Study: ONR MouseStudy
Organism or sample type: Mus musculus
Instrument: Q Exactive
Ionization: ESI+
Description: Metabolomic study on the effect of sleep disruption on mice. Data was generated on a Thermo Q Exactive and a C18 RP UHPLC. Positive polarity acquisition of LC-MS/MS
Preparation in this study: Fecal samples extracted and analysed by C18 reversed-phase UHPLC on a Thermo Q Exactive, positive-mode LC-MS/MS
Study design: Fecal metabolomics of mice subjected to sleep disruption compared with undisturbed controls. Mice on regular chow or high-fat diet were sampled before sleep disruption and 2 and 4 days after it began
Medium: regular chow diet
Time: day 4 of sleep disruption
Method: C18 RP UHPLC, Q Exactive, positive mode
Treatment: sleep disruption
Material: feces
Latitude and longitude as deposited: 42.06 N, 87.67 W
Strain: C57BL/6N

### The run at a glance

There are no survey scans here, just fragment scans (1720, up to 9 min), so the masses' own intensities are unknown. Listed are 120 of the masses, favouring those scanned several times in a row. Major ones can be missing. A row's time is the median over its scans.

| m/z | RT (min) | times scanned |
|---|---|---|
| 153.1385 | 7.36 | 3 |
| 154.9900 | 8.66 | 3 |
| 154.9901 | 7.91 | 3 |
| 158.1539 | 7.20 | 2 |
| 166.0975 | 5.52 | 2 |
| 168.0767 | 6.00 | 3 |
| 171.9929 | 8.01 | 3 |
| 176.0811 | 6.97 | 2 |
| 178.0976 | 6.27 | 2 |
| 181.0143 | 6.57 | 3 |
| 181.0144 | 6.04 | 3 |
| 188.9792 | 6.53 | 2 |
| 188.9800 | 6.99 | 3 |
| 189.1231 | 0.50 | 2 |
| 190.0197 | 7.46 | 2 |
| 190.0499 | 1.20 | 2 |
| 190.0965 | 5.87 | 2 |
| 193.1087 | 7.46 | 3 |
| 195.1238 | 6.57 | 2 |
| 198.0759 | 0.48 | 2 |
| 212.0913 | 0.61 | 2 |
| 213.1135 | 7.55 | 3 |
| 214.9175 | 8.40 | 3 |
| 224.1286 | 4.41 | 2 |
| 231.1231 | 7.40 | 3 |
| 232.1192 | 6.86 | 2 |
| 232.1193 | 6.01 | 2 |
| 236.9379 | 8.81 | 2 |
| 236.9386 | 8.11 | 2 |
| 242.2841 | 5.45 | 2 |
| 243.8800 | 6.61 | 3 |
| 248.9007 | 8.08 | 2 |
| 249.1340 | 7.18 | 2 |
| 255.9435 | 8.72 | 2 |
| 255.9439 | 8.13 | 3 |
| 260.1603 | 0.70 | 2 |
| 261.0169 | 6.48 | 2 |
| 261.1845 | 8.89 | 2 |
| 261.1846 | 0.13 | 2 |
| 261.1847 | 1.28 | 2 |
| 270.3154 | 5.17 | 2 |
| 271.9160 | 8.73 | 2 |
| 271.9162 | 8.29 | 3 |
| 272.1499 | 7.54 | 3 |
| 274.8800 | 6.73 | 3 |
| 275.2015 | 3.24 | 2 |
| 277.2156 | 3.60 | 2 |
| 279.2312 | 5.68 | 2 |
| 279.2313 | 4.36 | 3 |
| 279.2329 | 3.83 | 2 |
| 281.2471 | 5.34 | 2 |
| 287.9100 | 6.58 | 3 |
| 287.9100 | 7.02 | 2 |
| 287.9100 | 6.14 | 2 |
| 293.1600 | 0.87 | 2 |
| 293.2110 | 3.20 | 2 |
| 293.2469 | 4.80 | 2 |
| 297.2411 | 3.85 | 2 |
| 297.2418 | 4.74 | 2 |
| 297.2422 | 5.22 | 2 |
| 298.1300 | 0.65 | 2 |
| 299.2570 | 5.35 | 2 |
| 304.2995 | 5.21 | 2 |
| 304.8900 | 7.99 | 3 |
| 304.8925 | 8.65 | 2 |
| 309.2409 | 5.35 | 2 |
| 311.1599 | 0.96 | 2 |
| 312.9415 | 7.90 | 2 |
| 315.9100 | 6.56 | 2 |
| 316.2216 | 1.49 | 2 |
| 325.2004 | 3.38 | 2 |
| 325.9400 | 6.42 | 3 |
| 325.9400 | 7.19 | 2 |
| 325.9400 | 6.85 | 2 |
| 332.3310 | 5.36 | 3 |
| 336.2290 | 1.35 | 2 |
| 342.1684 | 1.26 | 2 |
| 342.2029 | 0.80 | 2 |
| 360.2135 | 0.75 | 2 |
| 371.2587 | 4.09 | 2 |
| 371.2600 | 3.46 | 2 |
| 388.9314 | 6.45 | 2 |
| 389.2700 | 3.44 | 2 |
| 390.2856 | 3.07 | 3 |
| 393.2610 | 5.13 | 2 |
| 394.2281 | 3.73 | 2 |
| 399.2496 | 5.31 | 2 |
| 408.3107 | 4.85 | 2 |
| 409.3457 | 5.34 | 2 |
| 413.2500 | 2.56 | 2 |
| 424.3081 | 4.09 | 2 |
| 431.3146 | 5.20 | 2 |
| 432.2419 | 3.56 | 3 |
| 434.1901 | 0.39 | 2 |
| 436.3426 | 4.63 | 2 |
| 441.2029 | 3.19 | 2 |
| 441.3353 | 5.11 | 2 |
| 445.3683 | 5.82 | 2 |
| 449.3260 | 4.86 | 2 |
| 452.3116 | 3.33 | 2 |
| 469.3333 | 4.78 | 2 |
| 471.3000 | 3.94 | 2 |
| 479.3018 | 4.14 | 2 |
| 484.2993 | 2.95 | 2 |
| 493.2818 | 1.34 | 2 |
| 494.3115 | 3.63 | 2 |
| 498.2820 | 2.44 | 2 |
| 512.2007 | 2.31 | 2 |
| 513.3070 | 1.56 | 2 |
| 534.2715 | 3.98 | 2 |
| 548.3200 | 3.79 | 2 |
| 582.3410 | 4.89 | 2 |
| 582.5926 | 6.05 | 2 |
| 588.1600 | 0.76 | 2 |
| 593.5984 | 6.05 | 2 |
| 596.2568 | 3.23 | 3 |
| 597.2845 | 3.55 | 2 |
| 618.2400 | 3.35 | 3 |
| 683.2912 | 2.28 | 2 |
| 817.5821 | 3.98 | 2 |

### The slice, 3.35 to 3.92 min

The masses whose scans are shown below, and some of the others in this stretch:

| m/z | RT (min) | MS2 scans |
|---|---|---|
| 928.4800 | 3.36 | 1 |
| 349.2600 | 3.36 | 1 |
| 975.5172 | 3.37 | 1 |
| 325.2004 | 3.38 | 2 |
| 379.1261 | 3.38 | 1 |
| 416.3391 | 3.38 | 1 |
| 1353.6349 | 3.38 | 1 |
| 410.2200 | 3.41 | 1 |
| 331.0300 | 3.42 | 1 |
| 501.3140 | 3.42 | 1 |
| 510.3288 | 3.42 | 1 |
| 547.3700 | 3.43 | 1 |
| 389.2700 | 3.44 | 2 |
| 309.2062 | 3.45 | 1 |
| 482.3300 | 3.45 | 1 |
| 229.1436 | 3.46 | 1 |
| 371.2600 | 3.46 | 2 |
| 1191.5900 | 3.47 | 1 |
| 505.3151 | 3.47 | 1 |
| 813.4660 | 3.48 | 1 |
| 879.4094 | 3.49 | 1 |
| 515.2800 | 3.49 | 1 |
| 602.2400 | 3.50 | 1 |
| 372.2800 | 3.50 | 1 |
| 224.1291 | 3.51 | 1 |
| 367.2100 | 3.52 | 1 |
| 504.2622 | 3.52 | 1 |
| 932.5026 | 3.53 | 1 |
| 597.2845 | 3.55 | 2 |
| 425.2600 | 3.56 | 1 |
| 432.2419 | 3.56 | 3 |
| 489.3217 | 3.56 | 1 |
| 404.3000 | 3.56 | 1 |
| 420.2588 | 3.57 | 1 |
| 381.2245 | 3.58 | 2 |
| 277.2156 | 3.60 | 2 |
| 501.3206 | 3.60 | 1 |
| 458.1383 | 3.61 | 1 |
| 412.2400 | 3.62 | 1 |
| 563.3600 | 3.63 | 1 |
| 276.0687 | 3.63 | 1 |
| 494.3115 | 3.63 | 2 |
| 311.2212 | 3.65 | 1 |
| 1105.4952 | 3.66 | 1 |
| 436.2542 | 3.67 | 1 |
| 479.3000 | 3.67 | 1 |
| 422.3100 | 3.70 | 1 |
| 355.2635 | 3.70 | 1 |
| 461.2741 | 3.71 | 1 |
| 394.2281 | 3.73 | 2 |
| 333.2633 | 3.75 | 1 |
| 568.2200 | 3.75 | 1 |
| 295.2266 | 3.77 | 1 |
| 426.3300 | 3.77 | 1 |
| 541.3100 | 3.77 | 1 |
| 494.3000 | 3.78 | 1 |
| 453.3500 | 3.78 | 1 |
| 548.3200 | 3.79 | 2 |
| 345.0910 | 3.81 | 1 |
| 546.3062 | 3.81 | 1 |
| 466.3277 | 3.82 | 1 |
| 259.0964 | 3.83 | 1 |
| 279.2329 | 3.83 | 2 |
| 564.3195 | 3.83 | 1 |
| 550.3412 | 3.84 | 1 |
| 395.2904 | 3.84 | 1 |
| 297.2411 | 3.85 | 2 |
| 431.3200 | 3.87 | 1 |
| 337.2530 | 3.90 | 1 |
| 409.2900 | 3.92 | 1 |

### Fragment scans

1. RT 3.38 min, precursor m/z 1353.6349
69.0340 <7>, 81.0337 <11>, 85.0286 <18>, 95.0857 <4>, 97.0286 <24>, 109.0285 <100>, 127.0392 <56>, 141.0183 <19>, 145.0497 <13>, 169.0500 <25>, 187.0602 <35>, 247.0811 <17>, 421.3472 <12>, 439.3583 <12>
Ion formula probably C63H101O31+. (p = 0.78).
Peak formulas, by exact mass:
  439.3583 C30H47O2+
  421.3472 C30H45O+
  247.0811 C10H15O7+
  187.0602 C8H11O5+
  169.0500 C8H9O4+
  145.0497 C6H9O4+
  141.0183 C6H5O4+
  127.0392 C6H7O3+
  109.0285 C6H5O2+
  97.0286 C5H5O2+
  95.0857 C7H11+
  85.0286 C4H5O2+
  81.0337 C5H5O+
  69.0340 C4H5O+

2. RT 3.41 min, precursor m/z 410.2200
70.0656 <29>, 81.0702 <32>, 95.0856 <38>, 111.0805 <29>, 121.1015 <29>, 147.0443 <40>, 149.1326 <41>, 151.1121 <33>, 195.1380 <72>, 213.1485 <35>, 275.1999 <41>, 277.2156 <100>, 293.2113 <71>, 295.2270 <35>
Tentative formulas, best first: C21H32NO7+, score 0.15. Fragments with one fitting formula: 149.1326 C11H17+, 121.1015 C9H13+, 95.0856 C7H11+, 81.0702 C6H9+, 70.0656 C4H8N+. Often a marker: 70.0656 (proline immonium); isomers are possible.

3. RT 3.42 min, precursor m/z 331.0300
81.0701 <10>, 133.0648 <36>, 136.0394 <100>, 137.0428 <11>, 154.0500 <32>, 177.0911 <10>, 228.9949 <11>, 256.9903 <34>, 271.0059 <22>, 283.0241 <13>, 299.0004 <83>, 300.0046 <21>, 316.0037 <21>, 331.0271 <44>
Fragments with one fitting formula: 81.0701 C6H9+.

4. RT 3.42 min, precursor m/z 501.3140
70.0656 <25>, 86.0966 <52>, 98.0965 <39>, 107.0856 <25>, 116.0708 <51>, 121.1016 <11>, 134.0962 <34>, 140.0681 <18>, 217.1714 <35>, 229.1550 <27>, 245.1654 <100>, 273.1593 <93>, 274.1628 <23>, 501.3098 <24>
Tentative formulas, best first: C29H45N2O3S+, score 0.16. Fragments with one fitting formula: 134.0962 C9H12N+, 121.1016 C9H13+, 116.0708 C5H10NO2+, 107.0856 C8H11+, 98.0965 C6H12N+, 86.0966 C5H12N+, 70.0656 C4H8N+. Often a marker: 86.0966 (leucine or isoleucine immonium), 70.0656 (proline immonium); isomers are possible.

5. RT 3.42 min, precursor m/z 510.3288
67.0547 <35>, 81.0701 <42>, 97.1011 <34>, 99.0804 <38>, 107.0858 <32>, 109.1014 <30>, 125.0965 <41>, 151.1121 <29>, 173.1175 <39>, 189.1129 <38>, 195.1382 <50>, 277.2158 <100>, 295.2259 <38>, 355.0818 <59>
Ion C24H48NO10+, likely [M+NH4]+ of C24H44O10; structure open. (p = 0.89).
Peak formulas, by exact mass:
  277.2158 C18H29O2+
  195.1382 C12H19O2+
  189.1129 C9H17O4+
  173.1175 C9H17O3+
  151.1121 C10H15O+
  125.0965 C8H13O+
  109.1014 C8H13+
  107.0858 C8H11+
  99.0804 C6H11O+
  97.1011 C7H13+
  81.0701 C6H9+
  67.0547 C5H7+

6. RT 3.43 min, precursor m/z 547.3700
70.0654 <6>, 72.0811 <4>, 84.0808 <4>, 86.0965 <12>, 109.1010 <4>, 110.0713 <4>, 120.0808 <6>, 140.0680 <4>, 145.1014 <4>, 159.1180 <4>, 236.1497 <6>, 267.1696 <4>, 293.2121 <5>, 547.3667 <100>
Fragments with one fitting formula: 159.1180 C12H15+, 145.1014 C11H13+, 120.0808 C8H10N+, 109.1010 C8H13+, 86.0965 C5H12N+, 84.0808 C5H10N+, 72.0811 C4H10N+, 70.0654 C4H8N+. Often a marker: 120.0808 (phenylalanine immonium), 86.0965 (leucine or isoleucine immonium), 84.0808 (lysine or pipecolate immonium); isomers are possible.

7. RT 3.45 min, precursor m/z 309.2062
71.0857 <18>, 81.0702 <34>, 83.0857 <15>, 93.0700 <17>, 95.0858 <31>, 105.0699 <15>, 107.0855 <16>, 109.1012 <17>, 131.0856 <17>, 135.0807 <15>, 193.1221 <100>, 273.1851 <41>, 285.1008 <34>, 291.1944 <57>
Losses from the precursor: 2 H2O to 273.1851. Fragments with one fitting formula: 131.0856 C10H11+, 109.1012 C8H13+, 107.0855 C8H11+, 105.0699 C8H9+, 95.0858 C7H11+, 93.0700 C7H9+, 83.0857 C6H11+, 81.0702 C6H9+, 71.0857 C5H11+.

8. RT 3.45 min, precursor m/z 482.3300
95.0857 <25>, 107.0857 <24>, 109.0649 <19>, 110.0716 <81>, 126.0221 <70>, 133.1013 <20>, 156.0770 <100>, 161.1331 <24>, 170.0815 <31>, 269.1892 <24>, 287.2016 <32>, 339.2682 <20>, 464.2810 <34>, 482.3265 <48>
Fragments with one fitting formula: 161.1331 C12H17+, 133.1013 C10H13+, 107.0857 C8H11+, 95.0857 C7H11+.

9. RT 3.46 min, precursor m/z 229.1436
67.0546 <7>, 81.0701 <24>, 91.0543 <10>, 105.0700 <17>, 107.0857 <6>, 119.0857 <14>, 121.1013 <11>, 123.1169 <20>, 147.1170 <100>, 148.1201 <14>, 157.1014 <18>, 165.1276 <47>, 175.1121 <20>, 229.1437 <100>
Probably FA 12:2;O2, C12H20O4, as [M+H]+. (p = 0.77).
Peak formulas, by exact mass:
  229.1437 C12H21O4+ precursor
  175.1121 C12H15O+ (3 H2O lost)
  165.1276 C11H17O+ (CH2O2 + H2O lost)
  157.1014 C12H13+
  147.1170 C11H15+
  123.1169 C9H15+
  121.1013 C9H13+
  119.0857 C9H11+
  107.0857 C8H11+
  105.0700 C8H9+
  91.0543 C7H7+
  81.0701 C6H9+
  67.0546 C5H7+

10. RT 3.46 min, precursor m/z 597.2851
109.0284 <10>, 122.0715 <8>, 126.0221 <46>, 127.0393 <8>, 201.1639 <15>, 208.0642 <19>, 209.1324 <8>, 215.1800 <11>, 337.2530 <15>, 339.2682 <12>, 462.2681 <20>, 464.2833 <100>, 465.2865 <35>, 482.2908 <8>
[M+NH4]+ of C26H45NO9S2; a weak lead is Taurochenodeoxycholic acid 3-sulfate, CC(CCC(=O)NCCS(=O)(=O)O)C1CCC2C3C(O)CC4CC(OS(=O)(=O)O)CCC4(C)C3CCC12C or something close to it. (p = 0.57).
Candidates for C26H45NO9S2 [M+NH4]+, with the chance of each:
  Taurochenodeoxycholic acid 3-sulfate, CC(CCC(=O)NCCS(=O)(=O)O)C1CCC2C3C(O)CC4CC(OS(=O)(=O)O)CCC4(C)C3CCC12C, p=17%
  Taurochenodeoxycholic acid 7-sulfate, CC(CCC(=O)NCCS(=O)(=O)O)C1CCC2C3C(OS(=O)(=O)O)CC4CC(O)CCC4(C)C3CCC12C, p=4%
  other, p=79%
Peak formulas, by exact mass:
  464.2833 C22H42NO9+
  339.2682 C24H35O+
  215.1800 C16H23+
  208.0642 C7H14NO4S+
  201.1639 C15H21+
  127.0393 C6H7O3+
  126.0221 C2H8NO3S+
  109.0284 C6H5O2+

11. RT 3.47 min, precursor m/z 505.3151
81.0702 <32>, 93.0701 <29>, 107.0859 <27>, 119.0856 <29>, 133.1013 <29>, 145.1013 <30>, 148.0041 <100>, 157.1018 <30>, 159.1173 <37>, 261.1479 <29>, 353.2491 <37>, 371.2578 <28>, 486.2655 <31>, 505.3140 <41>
Fragments with one fitting formula: 159.1173 C12H15+, 157.1018 C12H13+, 145.1013 C11H13+, 133.1013 C10H13+, 119.0856 C9H11+, 107.0859 C8H11+, 93.0701 C7H9+, 81.0702 C6H9+.

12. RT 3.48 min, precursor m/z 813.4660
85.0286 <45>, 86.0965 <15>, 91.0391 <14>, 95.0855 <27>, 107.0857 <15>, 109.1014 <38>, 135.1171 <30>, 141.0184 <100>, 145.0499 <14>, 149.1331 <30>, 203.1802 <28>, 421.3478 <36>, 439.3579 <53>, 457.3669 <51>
Fragments with one fitting formula: 149.1331 C11H17+, 135.1171 C10H15+, 109.1014 C8H13+, 107.0857 C8H11+, 95.0855 C7H11+, 91.0391 C3H7O3+, 86.0965 C5H12N+, 85.0286 C4H5O2+. Often a marker: 86.0965 (leucine or isoleucine immonium); isomers are possible.

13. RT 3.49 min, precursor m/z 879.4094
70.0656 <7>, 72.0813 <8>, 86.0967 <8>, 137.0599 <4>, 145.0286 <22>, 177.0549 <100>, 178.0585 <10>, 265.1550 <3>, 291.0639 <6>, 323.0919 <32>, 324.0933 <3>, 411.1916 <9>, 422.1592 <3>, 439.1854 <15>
Fragments with one fitting formula: 86.0967 C5H12N+, 72.0813 C4H10N+, 70.0656 C4H8N+.

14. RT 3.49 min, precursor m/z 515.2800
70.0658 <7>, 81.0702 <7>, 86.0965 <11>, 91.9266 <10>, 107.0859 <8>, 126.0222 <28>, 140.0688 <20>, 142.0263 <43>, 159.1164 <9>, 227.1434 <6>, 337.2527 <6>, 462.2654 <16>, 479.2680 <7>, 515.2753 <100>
Fragments with one fitting formula: 159.1164 C12H15+, 107.0859 C8H11+, 86.0965 C5H12N+, 81.0702 C6H9+, 70.0658 C4H8N+. Often a marker: 86.0965 (leucine or isoleucine immonium), 70.0658 (proline immonium); isomers are possible.

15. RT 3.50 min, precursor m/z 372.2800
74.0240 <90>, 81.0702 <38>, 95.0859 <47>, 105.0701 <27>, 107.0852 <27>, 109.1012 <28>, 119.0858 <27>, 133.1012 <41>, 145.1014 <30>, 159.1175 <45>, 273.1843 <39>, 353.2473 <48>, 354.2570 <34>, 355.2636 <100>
Fragments with one fitting formula: 159.1175 C12H15+, 145.1014 C11H13+, 133.1012 C10H13+, 119.0858 C9H11+, 109.1012 C8H13+, 107.0852 C8H11+, 105.0701 C8H9+, 95.0859 C7H11+, 81.0702 C6H9+, 74.0240 C2H4NO2+.

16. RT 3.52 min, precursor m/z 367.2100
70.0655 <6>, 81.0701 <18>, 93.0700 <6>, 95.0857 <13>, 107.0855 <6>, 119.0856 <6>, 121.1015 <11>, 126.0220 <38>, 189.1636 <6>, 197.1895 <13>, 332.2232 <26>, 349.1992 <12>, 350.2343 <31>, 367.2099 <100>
Losses from the precursor: H2O to 349.1992. Fragments with one fitting formula: 121.1015 C9H13+, 119.0856 C9H11+, 107.0855 C8H11+, 95.0857 C7H11+, 93.0700 C7H9+, 81.0701 C6H9+, 70.0655 C4H8N+. Often a marker: 70.0655 (proline immonium); isomers are possible.

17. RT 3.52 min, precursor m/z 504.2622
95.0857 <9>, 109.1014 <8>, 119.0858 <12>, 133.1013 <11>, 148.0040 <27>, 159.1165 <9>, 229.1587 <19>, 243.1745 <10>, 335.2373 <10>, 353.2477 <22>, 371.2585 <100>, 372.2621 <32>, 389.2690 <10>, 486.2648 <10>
Composition C24H42NO8S+; not identified further.

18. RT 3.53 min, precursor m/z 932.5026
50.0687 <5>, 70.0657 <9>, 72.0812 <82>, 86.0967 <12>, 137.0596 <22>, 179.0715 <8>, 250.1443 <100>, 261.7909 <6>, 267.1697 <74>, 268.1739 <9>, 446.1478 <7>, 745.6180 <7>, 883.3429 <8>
Fragments with one fitting formula: 86.0967 C5H12N+, 72.0812 C4H10N+, 70.0657 C4H8N+.

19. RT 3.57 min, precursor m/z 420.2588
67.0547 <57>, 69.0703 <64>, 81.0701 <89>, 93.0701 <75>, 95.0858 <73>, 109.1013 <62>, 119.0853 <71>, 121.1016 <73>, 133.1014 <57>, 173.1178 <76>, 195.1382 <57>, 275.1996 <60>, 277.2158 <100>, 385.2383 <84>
Ion formula probably C20H38NO8+. This scan alone may not settle the call. (p = 0.87).
Peak formulas, by exact mass:
  277.2158 C18H29O2+
  275.1996 C18H27O2+
  195.1382 C12H19O2+
  173.1178 C9H17O3+
  133.1014 C10H13+
  121.1016 C9H13+
  119.0853 C9H11+
  109.1013 C8H13+
  95.0858 C7H11+
  93.0701 C7H9+
  81.0701 C6H9+
  69.0703 C5H9+
  67.0547 C5H7+

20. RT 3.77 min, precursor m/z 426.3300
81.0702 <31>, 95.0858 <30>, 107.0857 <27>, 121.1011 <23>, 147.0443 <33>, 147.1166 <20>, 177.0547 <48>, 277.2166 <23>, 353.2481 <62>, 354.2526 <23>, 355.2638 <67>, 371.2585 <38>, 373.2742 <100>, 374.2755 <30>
Fragments with one fitting formula: 147.1166 C11H15+, 121.1011 C9H13+, 107.0857 C8H11+, 95.0858 C7H11+, 81.0702 C6H9+.

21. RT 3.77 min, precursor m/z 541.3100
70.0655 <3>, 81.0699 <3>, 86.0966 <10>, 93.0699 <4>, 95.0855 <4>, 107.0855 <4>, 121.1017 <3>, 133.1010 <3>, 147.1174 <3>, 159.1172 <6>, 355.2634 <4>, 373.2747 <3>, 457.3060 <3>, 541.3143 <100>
Tentative formulas, best first: C31H45N2O4S+, score 0.09. Fragments with one fitting formula: 159.1172 C12H15+, 147.1174 C11H15+, 133.1010 C10H13+, 121.1017 C9H13+, 107.0855 C8H11+, 95.0855 C7H11+, 93.0699 C7H9+, 86.0966 C5H12N+, 81.0699 C6H9+, 70.0655 C4H8N+. Often a marker: 86.0966 (leucine or isoleucine immonium), 70.0655 (proline immonium); isomers are possible.

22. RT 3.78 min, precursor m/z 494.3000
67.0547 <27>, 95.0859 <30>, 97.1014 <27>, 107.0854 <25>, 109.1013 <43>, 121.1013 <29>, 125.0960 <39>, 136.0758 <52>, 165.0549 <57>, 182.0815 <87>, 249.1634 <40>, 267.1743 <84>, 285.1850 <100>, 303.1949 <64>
Fragments with one fitting formula: 121.1013 C9H13+, 109.1013 C8H13+, 107.0854 C8H11+, 97.1014 C7H13+, 95.0859 C7H11+, 67.0547 C5H7+.

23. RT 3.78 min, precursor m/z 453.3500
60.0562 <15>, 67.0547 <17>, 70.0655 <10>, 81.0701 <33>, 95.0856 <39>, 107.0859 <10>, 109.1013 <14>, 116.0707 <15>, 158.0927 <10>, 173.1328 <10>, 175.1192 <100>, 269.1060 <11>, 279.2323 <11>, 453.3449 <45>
Fragments with one fitting formula: 173.1328 C13H17+, 116.0707 C5H10NO2+, 109.1013 C8H13+, 107.0859 C8H11+, 95.0856 C7H11+, 81.0701 C6H9+, 70.0655 C4H8N+, 67.0547 C5H7+.

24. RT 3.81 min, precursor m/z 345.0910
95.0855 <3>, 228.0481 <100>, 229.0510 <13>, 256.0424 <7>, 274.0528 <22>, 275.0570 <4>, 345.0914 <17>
Ion C17H17N2O4S+, likely [M+H]+ of C17H16N2O4S; structure open. This scan alone may not settle the call. (p = 0.74).
Peak formulas, by exact mass:
  345.0914 C17H17N2O4S+ precursor
  274.0528 C14H12NO3S+ (C3H5NO lost)
  256.0424 C14H10NO2S+ (C3H7NO2 lost)
  228.0481 C13H10NOS+

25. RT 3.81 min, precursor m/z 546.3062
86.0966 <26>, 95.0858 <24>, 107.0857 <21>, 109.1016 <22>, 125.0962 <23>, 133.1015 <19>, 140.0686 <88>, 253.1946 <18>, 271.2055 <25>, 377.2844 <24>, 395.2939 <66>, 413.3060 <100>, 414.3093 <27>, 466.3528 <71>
Ion formula probably C27H48NO8S+. This scan alone may not settle the call. (p = 0.70).
Peak formulas, by exact mass:
  466.3528 C27H48NO5+ (SO3 lost)
  413.3060 C24H45O3S+
  271.2055 C19H27O+
  253.1946 C19H25+
  133.1015 C10H13+
  125.0962 C8H13O+
  109.1016 C8H13+
  107.0857 C8H11+
  95.0858 C7H11+

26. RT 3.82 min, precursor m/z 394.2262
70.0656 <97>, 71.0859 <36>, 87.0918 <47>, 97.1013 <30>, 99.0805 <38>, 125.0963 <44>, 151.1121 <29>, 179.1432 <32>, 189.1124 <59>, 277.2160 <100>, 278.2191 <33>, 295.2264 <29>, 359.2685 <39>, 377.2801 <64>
Composition C18H36NO6S+; not identified further. This scan alone may not settle the call. (p = 0.95).
Peak formulas, by exact mass:
  295.2264 C18H31O3+
  189.1124 C9H17O4+
  179.1432 C12H19O+
  151.1121 C10H15O+
  125.0963 C8H13O+
  99.0805 C6H11O+
  97.1013 C7H13+
  71.0859 C5H11+

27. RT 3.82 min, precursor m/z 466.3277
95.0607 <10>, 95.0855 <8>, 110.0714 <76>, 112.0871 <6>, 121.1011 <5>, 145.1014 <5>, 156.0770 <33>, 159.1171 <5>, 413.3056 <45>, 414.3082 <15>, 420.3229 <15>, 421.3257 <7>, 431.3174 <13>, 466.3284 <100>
Ion formula probably C25H44N3O5+. (p = 0.53).
Candidates for C25H43N3O5 [M+H]+, with the chance of each:
  O=C(O)CCCCCCCCCCCCCCCCCC(=O)NC(Cc1cnc[nH]1)C(=O)O (in silico), p=10%
  other, p=90%
Peak formulas, by exact mass:
  466.3284 C25H44N3O5+ precursor
  431.3174 C25H41N3O3+•
  420.3229 C24H42N3O3+ (CH2O2 lost)
  413.3056 C25H39N3O2+•
  159.1171 C12H15+
  156.0770 C6H10N3O2+
  145.1014 C11H13+
  121.1011 C9H13+
  112.0871 C5H10N3+
  110.0714 C5H8N3+
  95.0855 C7H11+
  95.0607 C5H7N2+

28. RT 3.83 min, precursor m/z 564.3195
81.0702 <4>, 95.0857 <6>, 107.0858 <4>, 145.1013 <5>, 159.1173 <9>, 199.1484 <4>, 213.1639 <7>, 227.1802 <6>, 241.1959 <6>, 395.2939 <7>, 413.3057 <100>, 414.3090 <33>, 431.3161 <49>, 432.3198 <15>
Ion C27H50NO9S+, likely [M+NH4]+ of C27H46O9S; structure open.

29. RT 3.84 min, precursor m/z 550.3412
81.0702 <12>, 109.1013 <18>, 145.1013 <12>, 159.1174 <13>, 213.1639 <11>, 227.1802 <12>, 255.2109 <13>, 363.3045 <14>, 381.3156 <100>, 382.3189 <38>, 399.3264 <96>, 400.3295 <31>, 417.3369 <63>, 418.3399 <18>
Ion C27H52NO8S+, likely [M+NH4]+ of C27H48O8S; structure open.

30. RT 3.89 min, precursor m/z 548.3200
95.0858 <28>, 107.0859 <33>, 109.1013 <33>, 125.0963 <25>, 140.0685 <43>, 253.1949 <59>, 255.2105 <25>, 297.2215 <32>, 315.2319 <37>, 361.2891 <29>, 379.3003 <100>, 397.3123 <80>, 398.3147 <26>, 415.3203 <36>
Ion formula probably C27H50NO8S+. (p = 0.69). Likely class: Steroids and steroid derivatives.
Peak formulas, by exact mass:
  397.3123 C24H45O2S+
  297.2215 C21H29O+
  255.2105 C19H27+
  253.1949 C19H25+
  125.0963 C8H13O+
  109.1013 C8H13+
  107.0859 C8H11+
  95.0858 C7H11+

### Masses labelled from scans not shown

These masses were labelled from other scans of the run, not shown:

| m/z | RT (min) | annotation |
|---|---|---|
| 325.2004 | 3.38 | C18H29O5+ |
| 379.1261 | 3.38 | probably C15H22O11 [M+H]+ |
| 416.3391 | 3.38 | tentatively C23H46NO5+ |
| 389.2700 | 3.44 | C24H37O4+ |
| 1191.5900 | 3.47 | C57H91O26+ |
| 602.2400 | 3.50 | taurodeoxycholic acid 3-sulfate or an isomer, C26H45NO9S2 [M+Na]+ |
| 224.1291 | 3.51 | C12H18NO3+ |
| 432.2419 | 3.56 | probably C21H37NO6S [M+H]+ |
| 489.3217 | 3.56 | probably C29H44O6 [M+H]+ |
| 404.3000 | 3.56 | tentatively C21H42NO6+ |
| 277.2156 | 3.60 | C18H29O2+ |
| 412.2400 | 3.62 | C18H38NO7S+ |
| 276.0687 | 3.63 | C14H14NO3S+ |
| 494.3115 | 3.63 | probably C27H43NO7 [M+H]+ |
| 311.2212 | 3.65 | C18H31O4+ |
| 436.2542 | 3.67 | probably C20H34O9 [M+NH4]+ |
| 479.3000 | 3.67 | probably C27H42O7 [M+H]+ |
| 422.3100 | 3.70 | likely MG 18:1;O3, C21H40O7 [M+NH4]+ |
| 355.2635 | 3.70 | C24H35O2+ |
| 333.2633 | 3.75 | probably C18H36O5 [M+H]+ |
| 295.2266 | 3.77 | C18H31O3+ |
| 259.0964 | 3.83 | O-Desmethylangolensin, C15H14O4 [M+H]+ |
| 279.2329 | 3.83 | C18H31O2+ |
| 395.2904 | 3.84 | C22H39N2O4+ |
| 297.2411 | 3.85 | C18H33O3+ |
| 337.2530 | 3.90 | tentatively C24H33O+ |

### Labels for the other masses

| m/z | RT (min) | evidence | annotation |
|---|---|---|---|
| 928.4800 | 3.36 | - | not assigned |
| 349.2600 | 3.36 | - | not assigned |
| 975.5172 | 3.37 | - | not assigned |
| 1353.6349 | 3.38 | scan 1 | tentatively C63H101O31+ |
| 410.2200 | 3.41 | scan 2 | not assigned |
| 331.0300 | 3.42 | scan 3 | not assigned |
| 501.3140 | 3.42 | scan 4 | not assigned |
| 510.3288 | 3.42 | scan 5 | probably C24H44O10 [M+NH4]+ |
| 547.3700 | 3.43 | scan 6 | not assigned |
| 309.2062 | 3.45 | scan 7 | not assigned |
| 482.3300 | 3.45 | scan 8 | not assigned |
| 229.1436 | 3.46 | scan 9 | likely FA 12:2;O2, C12H20O4 [M+H]+ |
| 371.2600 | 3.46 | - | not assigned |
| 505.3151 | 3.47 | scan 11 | not assigned |
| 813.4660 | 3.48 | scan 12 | not assigned |
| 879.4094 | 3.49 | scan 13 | not assigned |
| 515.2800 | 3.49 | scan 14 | not assigned |
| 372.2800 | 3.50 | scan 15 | not assigned |
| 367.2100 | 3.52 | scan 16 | not assigned |
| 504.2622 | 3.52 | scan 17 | probably C24H42NO8S+ |
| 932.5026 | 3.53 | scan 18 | not assigned |
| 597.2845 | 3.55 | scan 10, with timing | tentatively Taurochenodeoxycholic acid 3-sulfate or an isomer, C26H45NO9S2 [M+NH4]+, though it may just be [M+NH4]+ of the molecule that gives 602.2400 (taurodeoxycholic acid 3-sulfate or an isomer) |
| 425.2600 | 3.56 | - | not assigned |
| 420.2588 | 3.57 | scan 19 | tentatively C20H38NO8+ |
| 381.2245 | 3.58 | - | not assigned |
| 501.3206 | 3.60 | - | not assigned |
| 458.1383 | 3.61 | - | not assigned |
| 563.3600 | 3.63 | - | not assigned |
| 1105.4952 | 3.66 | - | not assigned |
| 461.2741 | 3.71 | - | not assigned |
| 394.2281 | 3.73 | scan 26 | probably C18H36NO6S+ |
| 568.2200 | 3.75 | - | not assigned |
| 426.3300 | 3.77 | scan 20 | not assigned |
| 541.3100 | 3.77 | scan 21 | not assigned |
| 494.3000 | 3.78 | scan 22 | not assigned |
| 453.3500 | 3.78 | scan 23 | not assigned |
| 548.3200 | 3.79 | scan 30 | tentatively C27H50NO8S+ |
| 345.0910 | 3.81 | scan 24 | probably C17H16N2O4S [M+H]+ |
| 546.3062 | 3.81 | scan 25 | tentatively C27H48NO8S+ |
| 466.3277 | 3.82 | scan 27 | tentatively C25H44N3O5+ |
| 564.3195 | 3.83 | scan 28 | probably C27H46O9S [M+NH4]+ |
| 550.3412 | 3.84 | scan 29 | probably C27H48O8S [M+NH4]+ |
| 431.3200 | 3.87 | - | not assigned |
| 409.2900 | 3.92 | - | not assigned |